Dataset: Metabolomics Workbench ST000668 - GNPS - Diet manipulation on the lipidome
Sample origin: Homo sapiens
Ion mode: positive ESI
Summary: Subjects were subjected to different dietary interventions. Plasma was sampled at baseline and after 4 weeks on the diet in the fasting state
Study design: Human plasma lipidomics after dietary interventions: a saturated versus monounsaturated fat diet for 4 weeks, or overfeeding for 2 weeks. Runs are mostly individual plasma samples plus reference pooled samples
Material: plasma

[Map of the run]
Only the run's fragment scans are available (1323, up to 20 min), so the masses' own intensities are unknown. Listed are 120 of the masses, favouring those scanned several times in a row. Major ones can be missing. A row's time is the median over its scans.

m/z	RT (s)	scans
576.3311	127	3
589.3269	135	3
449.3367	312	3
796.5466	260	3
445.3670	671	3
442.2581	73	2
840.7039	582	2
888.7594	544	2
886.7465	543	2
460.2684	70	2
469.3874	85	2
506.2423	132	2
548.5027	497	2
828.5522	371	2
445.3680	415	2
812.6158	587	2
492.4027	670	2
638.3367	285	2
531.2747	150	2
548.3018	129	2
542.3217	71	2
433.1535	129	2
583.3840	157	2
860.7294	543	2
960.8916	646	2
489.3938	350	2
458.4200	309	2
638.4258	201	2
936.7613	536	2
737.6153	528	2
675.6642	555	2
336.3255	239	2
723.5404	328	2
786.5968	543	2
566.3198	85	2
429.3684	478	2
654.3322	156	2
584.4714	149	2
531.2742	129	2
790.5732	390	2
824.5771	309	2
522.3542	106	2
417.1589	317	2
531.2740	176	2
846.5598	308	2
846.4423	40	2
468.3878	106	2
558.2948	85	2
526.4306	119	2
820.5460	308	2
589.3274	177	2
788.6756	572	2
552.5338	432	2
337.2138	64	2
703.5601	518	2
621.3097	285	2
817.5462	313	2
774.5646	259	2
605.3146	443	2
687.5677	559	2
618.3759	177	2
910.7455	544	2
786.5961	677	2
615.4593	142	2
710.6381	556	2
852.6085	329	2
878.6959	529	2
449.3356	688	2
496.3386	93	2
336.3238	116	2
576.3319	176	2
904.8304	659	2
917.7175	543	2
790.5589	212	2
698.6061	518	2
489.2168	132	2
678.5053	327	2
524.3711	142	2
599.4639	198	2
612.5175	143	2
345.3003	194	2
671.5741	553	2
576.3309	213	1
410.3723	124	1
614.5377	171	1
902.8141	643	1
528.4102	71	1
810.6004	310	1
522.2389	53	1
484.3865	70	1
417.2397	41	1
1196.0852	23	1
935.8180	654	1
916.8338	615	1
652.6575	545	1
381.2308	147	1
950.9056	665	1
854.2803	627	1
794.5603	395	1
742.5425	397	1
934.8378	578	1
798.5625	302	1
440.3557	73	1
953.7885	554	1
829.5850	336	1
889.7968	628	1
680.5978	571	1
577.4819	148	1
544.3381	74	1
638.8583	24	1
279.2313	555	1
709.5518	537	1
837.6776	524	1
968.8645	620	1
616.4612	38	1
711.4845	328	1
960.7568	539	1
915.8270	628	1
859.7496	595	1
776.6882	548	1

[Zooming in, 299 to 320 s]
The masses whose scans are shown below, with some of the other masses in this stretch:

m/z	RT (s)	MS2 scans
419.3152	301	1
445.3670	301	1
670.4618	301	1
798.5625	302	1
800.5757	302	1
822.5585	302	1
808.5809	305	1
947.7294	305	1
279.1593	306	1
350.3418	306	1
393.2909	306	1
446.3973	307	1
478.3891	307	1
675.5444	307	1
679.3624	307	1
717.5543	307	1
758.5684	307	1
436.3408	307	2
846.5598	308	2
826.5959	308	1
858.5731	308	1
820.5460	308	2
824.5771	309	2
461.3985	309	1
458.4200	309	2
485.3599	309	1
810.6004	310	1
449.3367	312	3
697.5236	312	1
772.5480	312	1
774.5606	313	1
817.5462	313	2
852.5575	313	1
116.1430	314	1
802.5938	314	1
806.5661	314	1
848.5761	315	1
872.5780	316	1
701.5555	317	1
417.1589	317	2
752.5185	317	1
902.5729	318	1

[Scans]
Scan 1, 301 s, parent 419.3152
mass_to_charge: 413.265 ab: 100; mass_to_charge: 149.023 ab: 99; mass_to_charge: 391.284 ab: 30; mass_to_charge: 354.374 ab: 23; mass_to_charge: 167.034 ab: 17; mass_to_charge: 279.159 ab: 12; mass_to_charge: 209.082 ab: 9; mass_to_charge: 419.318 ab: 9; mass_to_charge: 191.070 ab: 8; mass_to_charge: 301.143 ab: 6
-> The ion is C26H43O4+. (p = 0.98).
Annotated peaks: 149.023 C8H5O3+ | 167.034 C8H7O4+ | 191.070 C11H11O3+ | 279.159 C16H23O4+ | 391.284 C24H39O4+ | 419.318 precursor

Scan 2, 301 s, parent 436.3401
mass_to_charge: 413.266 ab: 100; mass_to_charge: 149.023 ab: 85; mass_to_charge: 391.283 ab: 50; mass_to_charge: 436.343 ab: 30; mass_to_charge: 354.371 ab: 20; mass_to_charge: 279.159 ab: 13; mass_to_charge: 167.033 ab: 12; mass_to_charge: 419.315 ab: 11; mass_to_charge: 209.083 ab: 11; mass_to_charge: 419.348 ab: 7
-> Likely formula C26H42O4 ([M+NH4]+, ion C26H46NO4+). (p = 0.88). Class: Benzene and substituted derivatives. This scan alone may not settle the call.
Annotated peaks: 149.023 C8H5O3+ | 167.033 C8H7O4+ | 279.159 C16H23O4+ | 391.283 C24H39O4+ | 419.315 C26H43O4+ | 436.343 precursor

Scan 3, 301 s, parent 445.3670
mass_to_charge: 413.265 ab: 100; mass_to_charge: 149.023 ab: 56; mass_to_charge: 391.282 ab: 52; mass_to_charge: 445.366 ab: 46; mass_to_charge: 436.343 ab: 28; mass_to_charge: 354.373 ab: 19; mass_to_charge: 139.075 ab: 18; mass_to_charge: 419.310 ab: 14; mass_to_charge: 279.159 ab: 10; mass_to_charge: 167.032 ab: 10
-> The ion is C29H49O3+. This scan alone may not settle the call. Some main peaks are unassigned, so the spectrum may be mixed.

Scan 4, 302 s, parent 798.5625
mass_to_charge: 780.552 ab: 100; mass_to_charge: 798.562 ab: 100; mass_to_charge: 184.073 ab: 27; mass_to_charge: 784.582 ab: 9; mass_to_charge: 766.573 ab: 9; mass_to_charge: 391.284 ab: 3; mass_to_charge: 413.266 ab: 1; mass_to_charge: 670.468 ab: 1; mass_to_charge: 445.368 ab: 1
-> Likely formula C44H80NO9P ([M+H]+, ion C44H81NO9P+). (p = 0.88).
Annotated peaks: 184.073 C5H15NO4P+ | 780.552 C44H79NO8P+ | 798.562 precursor

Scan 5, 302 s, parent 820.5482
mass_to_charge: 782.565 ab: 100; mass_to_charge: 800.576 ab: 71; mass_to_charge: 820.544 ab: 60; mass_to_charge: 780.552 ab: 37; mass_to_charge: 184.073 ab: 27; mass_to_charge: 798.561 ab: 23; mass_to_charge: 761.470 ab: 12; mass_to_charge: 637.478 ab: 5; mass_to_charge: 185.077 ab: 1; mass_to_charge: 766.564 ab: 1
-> Ion formula probably C44H80NNaO9P+. Another ion of the same compound would help confirm this. Some main peaks are unassigned, so the spectrum may be mixed.

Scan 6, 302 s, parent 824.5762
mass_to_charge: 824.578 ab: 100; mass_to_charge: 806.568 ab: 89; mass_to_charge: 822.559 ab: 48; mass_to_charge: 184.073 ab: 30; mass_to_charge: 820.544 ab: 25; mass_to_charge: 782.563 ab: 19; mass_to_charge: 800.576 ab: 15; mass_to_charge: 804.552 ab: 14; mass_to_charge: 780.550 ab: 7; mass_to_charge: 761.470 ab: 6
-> Probably PC 38:5;O, C46H82NO9P, as [M+H]+.

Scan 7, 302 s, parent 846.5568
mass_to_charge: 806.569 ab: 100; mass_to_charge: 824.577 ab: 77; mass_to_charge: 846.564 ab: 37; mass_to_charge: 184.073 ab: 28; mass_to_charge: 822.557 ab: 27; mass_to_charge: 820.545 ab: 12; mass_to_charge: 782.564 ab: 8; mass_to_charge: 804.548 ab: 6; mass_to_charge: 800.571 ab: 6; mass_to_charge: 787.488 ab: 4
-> Appears at about the same time as scan 6, and together they fit one molecule, C46H82NO9P, as [M+H]+ there and [M+Na]+ here. A weak lead: PC 38:5;O, C46H82NO9P, [M+Na]+. This scan alone may not settle the call. (p = 0.62).
Annotated peaks: 787.488 C43H73NaO9P+ | 804.548 C44H80NNaO8P+ | 846.564 precursor

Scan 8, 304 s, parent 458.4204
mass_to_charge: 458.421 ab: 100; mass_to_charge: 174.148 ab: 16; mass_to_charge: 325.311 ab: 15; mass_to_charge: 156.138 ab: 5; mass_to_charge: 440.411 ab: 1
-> Likely formula C27H55NO4 ([M+H]+, ion C27H56NO4+). (p = 0.94). Class: Fatty Acyls.
Annotated peaks: 156.138 C9H18NO+ | 174.148 C9H20NO2+ | 325.311 C21H41O2+ | 440.411 C27H54NO3+ | 458.421 precursor
Structure candidates for C27H55NO4 [M+H]+, most likely first: CCCCCCCCCCCCCCCCCC(=O)OC(C)CN(CC(C)O)CC(C)O (in silico): 10% | other: 90%

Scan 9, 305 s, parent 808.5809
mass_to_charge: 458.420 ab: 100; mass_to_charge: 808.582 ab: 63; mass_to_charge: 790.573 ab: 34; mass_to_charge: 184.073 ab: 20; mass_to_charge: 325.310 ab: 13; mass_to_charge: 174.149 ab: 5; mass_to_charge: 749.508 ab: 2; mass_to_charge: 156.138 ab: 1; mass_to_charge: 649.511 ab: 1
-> Probably PC 38:5, C46H82NO8P, as [M+H]+. (p = 0.72).
Annotated peaks: 174.149 C9H20NO2+ | 184.073 C5H15NO4P+ | 325.310 C21H41O2+ | 458.420 C27H56NO4+ | 790.573 C46H81NO7P+ | 808.582 precursor

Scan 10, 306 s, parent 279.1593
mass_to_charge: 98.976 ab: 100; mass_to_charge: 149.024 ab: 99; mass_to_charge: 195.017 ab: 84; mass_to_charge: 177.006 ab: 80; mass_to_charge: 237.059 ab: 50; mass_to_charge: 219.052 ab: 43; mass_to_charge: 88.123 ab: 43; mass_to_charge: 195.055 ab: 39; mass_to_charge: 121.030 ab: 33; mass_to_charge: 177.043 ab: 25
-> The ion is C16H23O4+. Some main peaks are unassigned, so the spectrum may be mixed.

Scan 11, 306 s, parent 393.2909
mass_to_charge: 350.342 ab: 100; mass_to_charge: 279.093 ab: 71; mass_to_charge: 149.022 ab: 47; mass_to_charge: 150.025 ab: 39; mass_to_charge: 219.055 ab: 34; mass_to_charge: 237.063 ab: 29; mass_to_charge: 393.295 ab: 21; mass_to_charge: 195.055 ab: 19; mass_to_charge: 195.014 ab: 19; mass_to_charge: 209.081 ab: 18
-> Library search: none. Formula: undetermined.

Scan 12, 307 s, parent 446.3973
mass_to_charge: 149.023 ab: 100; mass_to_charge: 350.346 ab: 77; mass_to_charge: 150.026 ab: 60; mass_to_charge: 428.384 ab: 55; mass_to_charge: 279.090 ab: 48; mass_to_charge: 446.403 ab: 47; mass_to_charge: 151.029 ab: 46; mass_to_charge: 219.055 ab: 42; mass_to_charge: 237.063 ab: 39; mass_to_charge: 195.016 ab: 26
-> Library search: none. Formula: undetermined.

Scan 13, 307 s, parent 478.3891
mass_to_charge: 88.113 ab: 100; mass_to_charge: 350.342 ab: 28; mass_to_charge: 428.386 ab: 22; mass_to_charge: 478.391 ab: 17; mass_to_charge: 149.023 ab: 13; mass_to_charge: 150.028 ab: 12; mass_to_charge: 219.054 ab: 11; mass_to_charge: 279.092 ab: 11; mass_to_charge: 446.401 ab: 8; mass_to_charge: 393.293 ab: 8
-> Ion formula probably C29H52NO4+. Possibly formed in the source. (p = 0.55).
Annotated peaks: 88.113 C5H14N+ | 149.023 C8H5O3+ | 350.342 C23H44NO+ | 478.391 precursor

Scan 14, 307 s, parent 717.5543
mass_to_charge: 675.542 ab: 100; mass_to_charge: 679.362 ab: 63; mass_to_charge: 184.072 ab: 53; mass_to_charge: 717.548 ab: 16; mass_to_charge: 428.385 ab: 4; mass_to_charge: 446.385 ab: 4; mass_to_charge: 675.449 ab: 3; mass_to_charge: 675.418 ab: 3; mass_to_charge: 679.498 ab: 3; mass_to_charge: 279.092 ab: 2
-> Ion formula probably C39H78N2O7P+. This scan alone may not settle the call. (p = 0.69).
Annotated peaks: 675.542 C37H76N2O6P+ | 717.548 precursor

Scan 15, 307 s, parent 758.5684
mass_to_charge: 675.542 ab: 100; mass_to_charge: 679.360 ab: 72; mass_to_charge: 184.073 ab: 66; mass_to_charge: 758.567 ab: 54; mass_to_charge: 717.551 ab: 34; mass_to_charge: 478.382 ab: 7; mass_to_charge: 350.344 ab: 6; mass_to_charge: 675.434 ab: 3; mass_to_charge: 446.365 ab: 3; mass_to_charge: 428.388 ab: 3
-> Level 3: PC 34:2 | C42H80NO8P | [M+H]+. Only the total of carbons and double bonds is known.
Annotated peaks: 184.073 C5H15NO4P+ | 758.567 precursor

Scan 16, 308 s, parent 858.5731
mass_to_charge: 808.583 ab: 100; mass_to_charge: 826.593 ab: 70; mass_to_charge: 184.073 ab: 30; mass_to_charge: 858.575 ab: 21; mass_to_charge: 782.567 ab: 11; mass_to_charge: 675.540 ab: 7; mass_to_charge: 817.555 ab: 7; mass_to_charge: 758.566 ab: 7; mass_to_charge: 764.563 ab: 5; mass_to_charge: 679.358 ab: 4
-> Ion formula probably C50H76N5O7+. Another ion of the same compound would help confirm this. Some main peaks are unassigned, so the spectrum may be mixed.

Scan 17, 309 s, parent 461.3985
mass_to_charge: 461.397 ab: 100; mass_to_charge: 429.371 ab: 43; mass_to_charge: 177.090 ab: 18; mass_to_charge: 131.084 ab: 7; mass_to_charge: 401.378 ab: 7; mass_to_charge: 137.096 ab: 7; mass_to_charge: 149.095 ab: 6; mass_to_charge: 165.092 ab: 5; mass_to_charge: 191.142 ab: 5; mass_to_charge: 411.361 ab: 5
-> Likely formula C30H52O3 ([M+H]+, ion C30H53O3+). (p = 0.92). Class: Prenol lipids.
Annotated peaks: 131.084 C10H11+ | 137.096 C9H13O+ | 149.095 C10H13O+ | 191.142 C13H19O+ | 401.378 C28H49O+ | 411.361 C29H47O+ | 429.371 C29H49O2+ | 461.397 precursor
Structure candidates for C30H52O3 [M+H]+, most likely first: COC12OC(C)(CCCC(C)CCCC(C)CCCC(C)C)CCC1=C(C)C(=O)C(C)=C2C: 23% | COCc1c(C)c(C)c(O)c2c1OC(C)(CCCC(C)CCCC(C)CCCC(C)C)CC2: 11% | COCc1c(C)c2c(c(C)c1O)CCC(C)(CCCC(C)CCCC(C)CCCC(C)C)O2: 6% | COC1Cc2c(C)c(O)c(C)c(C)c2OC1(C)CCCC(C)CCCC(C)CCCC(C)C: 6% | COC(C)(CCCC(C)CCCC(C)CCCC(C)C)CCC1=C(C)C(=O)C(C)=C(C)C1=O: 6% | other: 48%

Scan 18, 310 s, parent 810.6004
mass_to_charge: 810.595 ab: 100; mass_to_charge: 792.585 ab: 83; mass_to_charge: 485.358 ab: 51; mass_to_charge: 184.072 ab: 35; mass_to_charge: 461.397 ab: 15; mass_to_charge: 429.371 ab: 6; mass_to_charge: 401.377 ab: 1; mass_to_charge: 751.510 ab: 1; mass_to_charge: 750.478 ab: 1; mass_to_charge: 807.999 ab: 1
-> Likely formula C46H84NO8P ([M+H]+, ion C46H85NO8P+). (p = 0.77). Class: Glycerophospholipids.
Annotated peaks: 184.072 C5H15NO4P+ | 429.371 C29H49O2+ | 461.397 C30H53O3+ | 485.358 C24H54O7P+ | 792.585 C46H83NO7P+ | 810.595 precursor

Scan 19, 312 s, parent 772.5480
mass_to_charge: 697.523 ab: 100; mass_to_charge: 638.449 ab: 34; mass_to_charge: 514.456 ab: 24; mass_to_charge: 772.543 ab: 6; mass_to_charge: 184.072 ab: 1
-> Ion formula probably C42H79NO9P+. This scan alone may not settle the call.

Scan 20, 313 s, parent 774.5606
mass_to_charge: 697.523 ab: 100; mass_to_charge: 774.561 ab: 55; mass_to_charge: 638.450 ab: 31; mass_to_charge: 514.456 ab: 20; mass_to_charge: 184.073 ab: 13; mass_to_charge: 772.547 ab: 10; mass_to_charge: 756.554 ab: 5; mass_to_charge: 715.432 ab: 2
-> Ion formula probably C42H81NO9P+.

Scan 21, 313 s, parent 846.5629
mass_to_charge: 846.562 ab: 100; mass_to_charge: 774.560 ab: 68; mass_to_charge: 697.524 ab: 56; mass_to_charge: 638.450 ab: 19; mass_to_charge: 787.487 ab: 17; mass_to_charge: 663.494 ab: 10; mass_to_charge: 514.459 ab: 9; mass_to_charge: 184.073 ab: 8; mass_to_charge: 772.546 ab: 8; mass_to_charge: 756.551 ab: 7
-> Comes out with scan 6, and together they fit one molecule, C46H82NO9P, as [M+H]+ there and [M+Na]+ here. That would make the ion C46H82NNaO9P+.

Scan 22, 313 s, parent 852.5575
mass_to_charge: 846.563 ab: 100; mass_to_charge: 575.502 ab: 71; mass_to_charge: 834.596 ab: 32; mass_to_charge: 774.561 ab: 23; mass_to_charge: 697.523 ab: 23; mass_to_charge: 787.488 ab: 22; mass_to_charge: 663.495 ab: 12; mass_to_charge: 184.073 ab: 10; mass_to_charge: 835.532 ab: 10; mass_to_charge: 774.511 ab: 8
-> Ion formula probably C43H83NO13P+.

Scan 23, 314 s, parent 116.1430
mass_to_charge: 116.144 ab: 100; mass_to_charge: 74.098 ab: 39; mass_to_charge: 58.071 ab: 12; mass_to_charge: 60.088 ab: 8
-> Ion formula probably C7H18N+.

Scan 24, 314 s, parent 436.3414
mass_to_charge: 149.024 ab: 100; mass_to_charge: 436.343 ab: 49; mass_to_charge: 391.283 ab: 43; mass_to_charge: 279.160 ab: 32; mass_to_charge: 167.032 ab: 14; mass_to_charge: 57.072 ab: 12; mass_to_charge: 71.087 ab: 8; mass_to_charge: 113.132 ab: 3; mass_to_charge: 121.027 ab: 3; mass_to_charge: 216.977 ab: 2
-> Likely formula C26H42O4 ([M+NH4]+, ion C26H46NO4+). This scan alone may not settle the call. (p = 0.85).
Annotated peaks: 149.024 C8H5O3+ | 279.160 C16H23O4+ | 391.283 C24H39O4+ | 436.343 precursor

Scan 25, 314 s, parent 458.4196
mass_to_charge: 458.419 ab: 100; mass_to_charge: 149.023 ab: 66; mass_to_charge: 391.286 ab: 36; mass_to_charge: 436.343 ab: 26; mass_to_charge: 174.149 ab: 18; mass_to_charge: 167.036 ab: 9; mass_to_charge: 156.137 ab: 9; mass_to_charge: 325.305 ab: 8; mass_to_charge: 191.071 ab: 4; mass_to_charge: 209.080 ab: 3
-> Likely formula C27H55NO4 ([M+H]+, ion C27H56NO4+).

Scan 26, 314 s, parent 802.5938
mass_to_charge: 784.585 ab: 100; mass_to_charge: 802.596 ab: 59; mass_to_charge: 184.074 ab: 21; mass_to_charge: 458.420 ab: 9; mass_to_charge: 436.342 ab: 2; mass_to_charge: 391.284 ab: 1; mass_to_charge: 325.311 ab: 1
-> A weak lead: PC 36:2;O, C44H84NO9P, [M+H]+. (p = 0.61).
Annotated peaks: 184.074 C5H15NO4P+ | 458.420 C27H56NO4+ | 784.585 C44H83NO8P+ | 802.596 precursor

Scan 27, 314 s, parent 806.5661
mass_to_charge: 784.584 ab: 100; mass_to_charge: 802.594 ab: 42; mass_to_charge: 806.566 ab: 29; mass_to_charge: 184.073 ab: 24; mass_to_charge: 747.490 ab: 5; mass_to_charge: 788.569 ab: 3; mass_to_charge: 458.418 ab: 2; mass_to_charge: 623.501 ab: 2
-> Ion formula probably C46H81NO8P+. Some main peaks are unassigned, so the spectrum may be mixed.

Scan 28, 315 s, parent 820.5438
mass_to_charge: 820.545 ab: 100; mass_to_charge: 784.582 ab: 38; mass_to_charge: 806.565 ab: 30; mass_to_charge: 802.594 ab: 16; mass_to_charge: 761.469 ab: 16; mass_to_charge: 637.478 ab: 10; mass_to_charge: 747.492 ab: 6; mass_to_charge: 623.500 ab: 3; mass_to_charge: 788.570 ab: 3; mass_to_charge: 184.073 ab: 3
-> Ion formula probably C44H80NNaO9P+. This scan alone may not settle the call.

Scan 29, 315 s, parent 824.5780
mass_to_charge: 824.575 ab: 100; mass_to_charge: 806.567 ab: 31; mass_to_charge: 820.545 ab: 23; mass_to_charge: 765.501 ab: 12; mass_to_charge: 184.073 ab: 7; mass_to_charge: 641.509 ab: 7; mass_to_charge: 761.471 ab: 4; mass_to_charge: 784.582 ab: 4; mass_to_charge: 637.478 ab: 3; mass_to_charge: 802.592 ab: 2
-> A weak lead: PC 38:5;O, C46H82NO9P, [M+H]+. Another ion of the same compound would help confirm this. (p = 0.64).
Annotated peaks: 184.073 C5H15NO4P+ | 637.478 C34H70O8P+ | 641.509 C34H74O8P+ | 765.501 C43H74O9P+ | 806.567 C46H81NO8P+ | 824.575 precursor

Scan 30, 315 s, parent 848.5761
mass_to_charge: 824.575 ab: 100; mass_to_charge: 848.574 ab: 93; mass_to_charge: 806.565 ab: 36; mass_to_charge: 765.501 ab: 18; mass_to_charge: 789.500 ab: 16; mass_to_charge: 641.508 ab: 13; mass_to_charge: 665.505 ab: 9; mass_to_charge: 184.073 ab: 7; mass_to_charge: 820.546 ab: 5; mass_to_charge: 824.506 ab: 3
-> Ion formula probably C46H84NNaO9P+.

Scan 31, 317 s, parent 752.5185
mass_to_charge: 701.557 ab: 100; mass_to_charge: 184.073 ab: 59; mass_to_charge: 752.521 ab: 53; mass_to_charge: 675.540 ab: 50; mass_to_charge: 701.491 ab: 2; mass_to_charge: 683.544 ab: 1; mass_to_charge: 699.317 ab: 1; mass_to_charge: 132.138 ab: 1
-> Lipid: PC 34:5 (C42H74NO8P, [M+H]+).
Annotated peaks: 184.073 C5H15NO4P+ | 752.521 precursor

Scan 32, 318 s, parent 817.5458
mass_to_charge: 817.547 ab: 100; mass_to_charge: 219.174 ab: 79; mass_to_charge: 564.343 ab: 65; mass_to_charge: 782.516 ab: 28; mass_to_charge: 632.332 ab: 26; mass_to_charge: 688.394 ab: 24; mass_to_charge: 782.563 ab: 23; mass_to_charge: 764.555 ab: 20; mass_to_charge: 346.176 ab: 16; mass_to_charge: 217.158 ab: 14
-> Likely formula C48H69N3O7 ([M+NH4]+, ion C48H73N4O7+). (p = 0.73).
Annotated peaks: 217.158 C15H21O+ | 219.174 C15H23O+ | 346.176 C18H24N3O4+ | 564.343 C33H46N3O5+ | 632.332 C36H46N3O7+ | 688.394 C40H54N3O7+ | 817.547 precursor
Structure candidates for C48H69N3O7 [M+NH4]+, most likely first: CC(C)(C)c1cc(Cn2c(=O)n(Cc3cc(C(C)(C)C)c(O)c(C(C)(C)C)c3)c(=O)n(C(O)c3cc(C(C)(C)C)c(O)c(C(C)(C)C)c3)c2=O)cc(C(C)(C)C)c1O (in silico): 12% | CC(C)(C)c1cc(Cn2c(=O)n(Cc3cc(C(C)(C)C)c(O)c(C(C)(C)C)c3)c(=O)n(Cc3cc(C(C)(C)C)c(O)c(C(C)(C)CO)c3)c2=O)cc(C(C)(C)C)c1O (in silico): 4% | other: 84%

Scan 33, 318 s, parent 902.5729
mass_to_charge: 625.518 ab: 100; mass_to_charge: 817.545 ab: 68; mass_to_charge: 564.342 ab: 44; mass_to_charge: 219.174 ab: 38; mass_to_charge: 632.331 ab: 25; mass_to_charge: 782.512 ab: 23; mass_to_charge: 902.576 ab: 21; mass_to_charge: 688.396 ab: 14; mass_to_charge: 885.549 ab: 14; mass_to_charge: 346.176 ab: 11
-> Ion formula probably C47H85NO13P+. (p = 0.71).
Annotated peaks: 219.174 C15H23O+ | 346.176 C16H29NO5P+ | 564.342 C31H51NO6P+ | 632.331 C31H53O11P+• | 688.396 C35H61O11P+• | 782.512 C46H73NO7P+ | 885.549 C47H82O13P+ | 902.576 precursor

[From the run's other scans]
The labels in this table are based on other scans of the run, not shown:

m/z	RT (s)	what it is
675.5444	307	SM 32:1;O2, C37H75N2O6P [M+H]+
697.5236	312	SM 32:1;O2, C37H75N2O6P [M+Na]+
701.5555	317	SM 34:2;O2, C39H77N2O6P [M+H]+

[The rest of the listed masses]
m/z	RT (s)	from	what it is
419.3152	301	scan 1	C26H43O4+
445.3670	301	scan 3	probably C29H49O3+ (the spectrum may be mixed)
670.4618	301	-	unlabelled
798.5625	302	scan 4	probably C44H80NO9P [M+H]+
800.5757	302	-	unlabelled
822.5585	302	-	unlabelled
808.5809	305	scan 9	likely PC 38:5, C46H82NO8P [M+H]+
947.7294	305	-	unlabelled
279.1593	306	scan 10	probably C16H23O4+ (the spectrum may be mixed)
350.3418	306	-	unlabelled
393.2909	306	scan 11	unlabelled
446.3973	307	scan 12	unlabelled
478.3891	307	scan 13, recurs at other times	tentatively C29H52NO4+ (perhaps background, or a peak's tail)
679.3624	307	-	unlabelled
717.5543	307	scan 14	tentatively C39H78N2O7P+
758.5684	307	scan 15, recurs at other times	PC 34:2, C42H80NO8P [M+H]+ (perhaps background, or a peak's tail)
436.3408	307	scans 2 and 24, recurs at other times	probably C26H42O4 [M+NH4]+ (perhaps background, or a peak's tail)
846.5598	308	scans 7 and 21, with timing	probably [M+Na]+ of the molecule that gives 824.5771 (likely PC 38:5;O)
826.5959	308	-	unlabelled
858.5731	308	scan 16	tentatively C50H76N5O7+ (the spectrum may be mixed)
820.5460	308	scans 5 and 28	tentatively C44H80NNaO9P+ (the spectrum may be mixed)
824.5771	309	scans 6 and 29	likely PC 38:5;O, C46H82NO9P [M+H]+
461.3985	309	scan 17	probably C30H52O3 [M+H]+
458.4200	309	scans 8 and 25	probably C27H55NO4 [M+H]+
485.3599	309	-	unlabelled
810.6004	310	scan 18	probably C46H84NO8P [M+H]+
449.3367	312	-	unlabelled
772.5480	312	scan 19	tentatively C42H79NO9P+
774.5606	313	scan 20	tentatively C42H81NO9P+
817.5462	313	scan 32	probably C48H69N3O7 [M+NH4]+
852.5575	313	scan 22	tentatively C43H83NO13P+
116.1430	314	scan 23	tentatively C7H18N+
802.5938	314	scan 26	tentatively PC 36:2;O, C44H84NO9P [M+H]+
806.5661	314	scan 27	tentatively C46H81NO8P+ (the spectrum may be mixed)
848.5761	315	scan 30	tentatively C46H84NNaO9P+
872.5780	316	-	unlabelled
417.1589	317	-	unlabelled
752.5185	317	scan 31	PC 34:5, C42H74NO8P [M+H]+
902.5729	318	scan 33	tentatively C47H85NO13P+

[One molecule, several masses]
- At 309 s, 2 masses probably come from one molecule, likely PC 38:5;O (C46H82NO9P): 824.5771 [M+H]+ and 846.5598 [M+Na]+.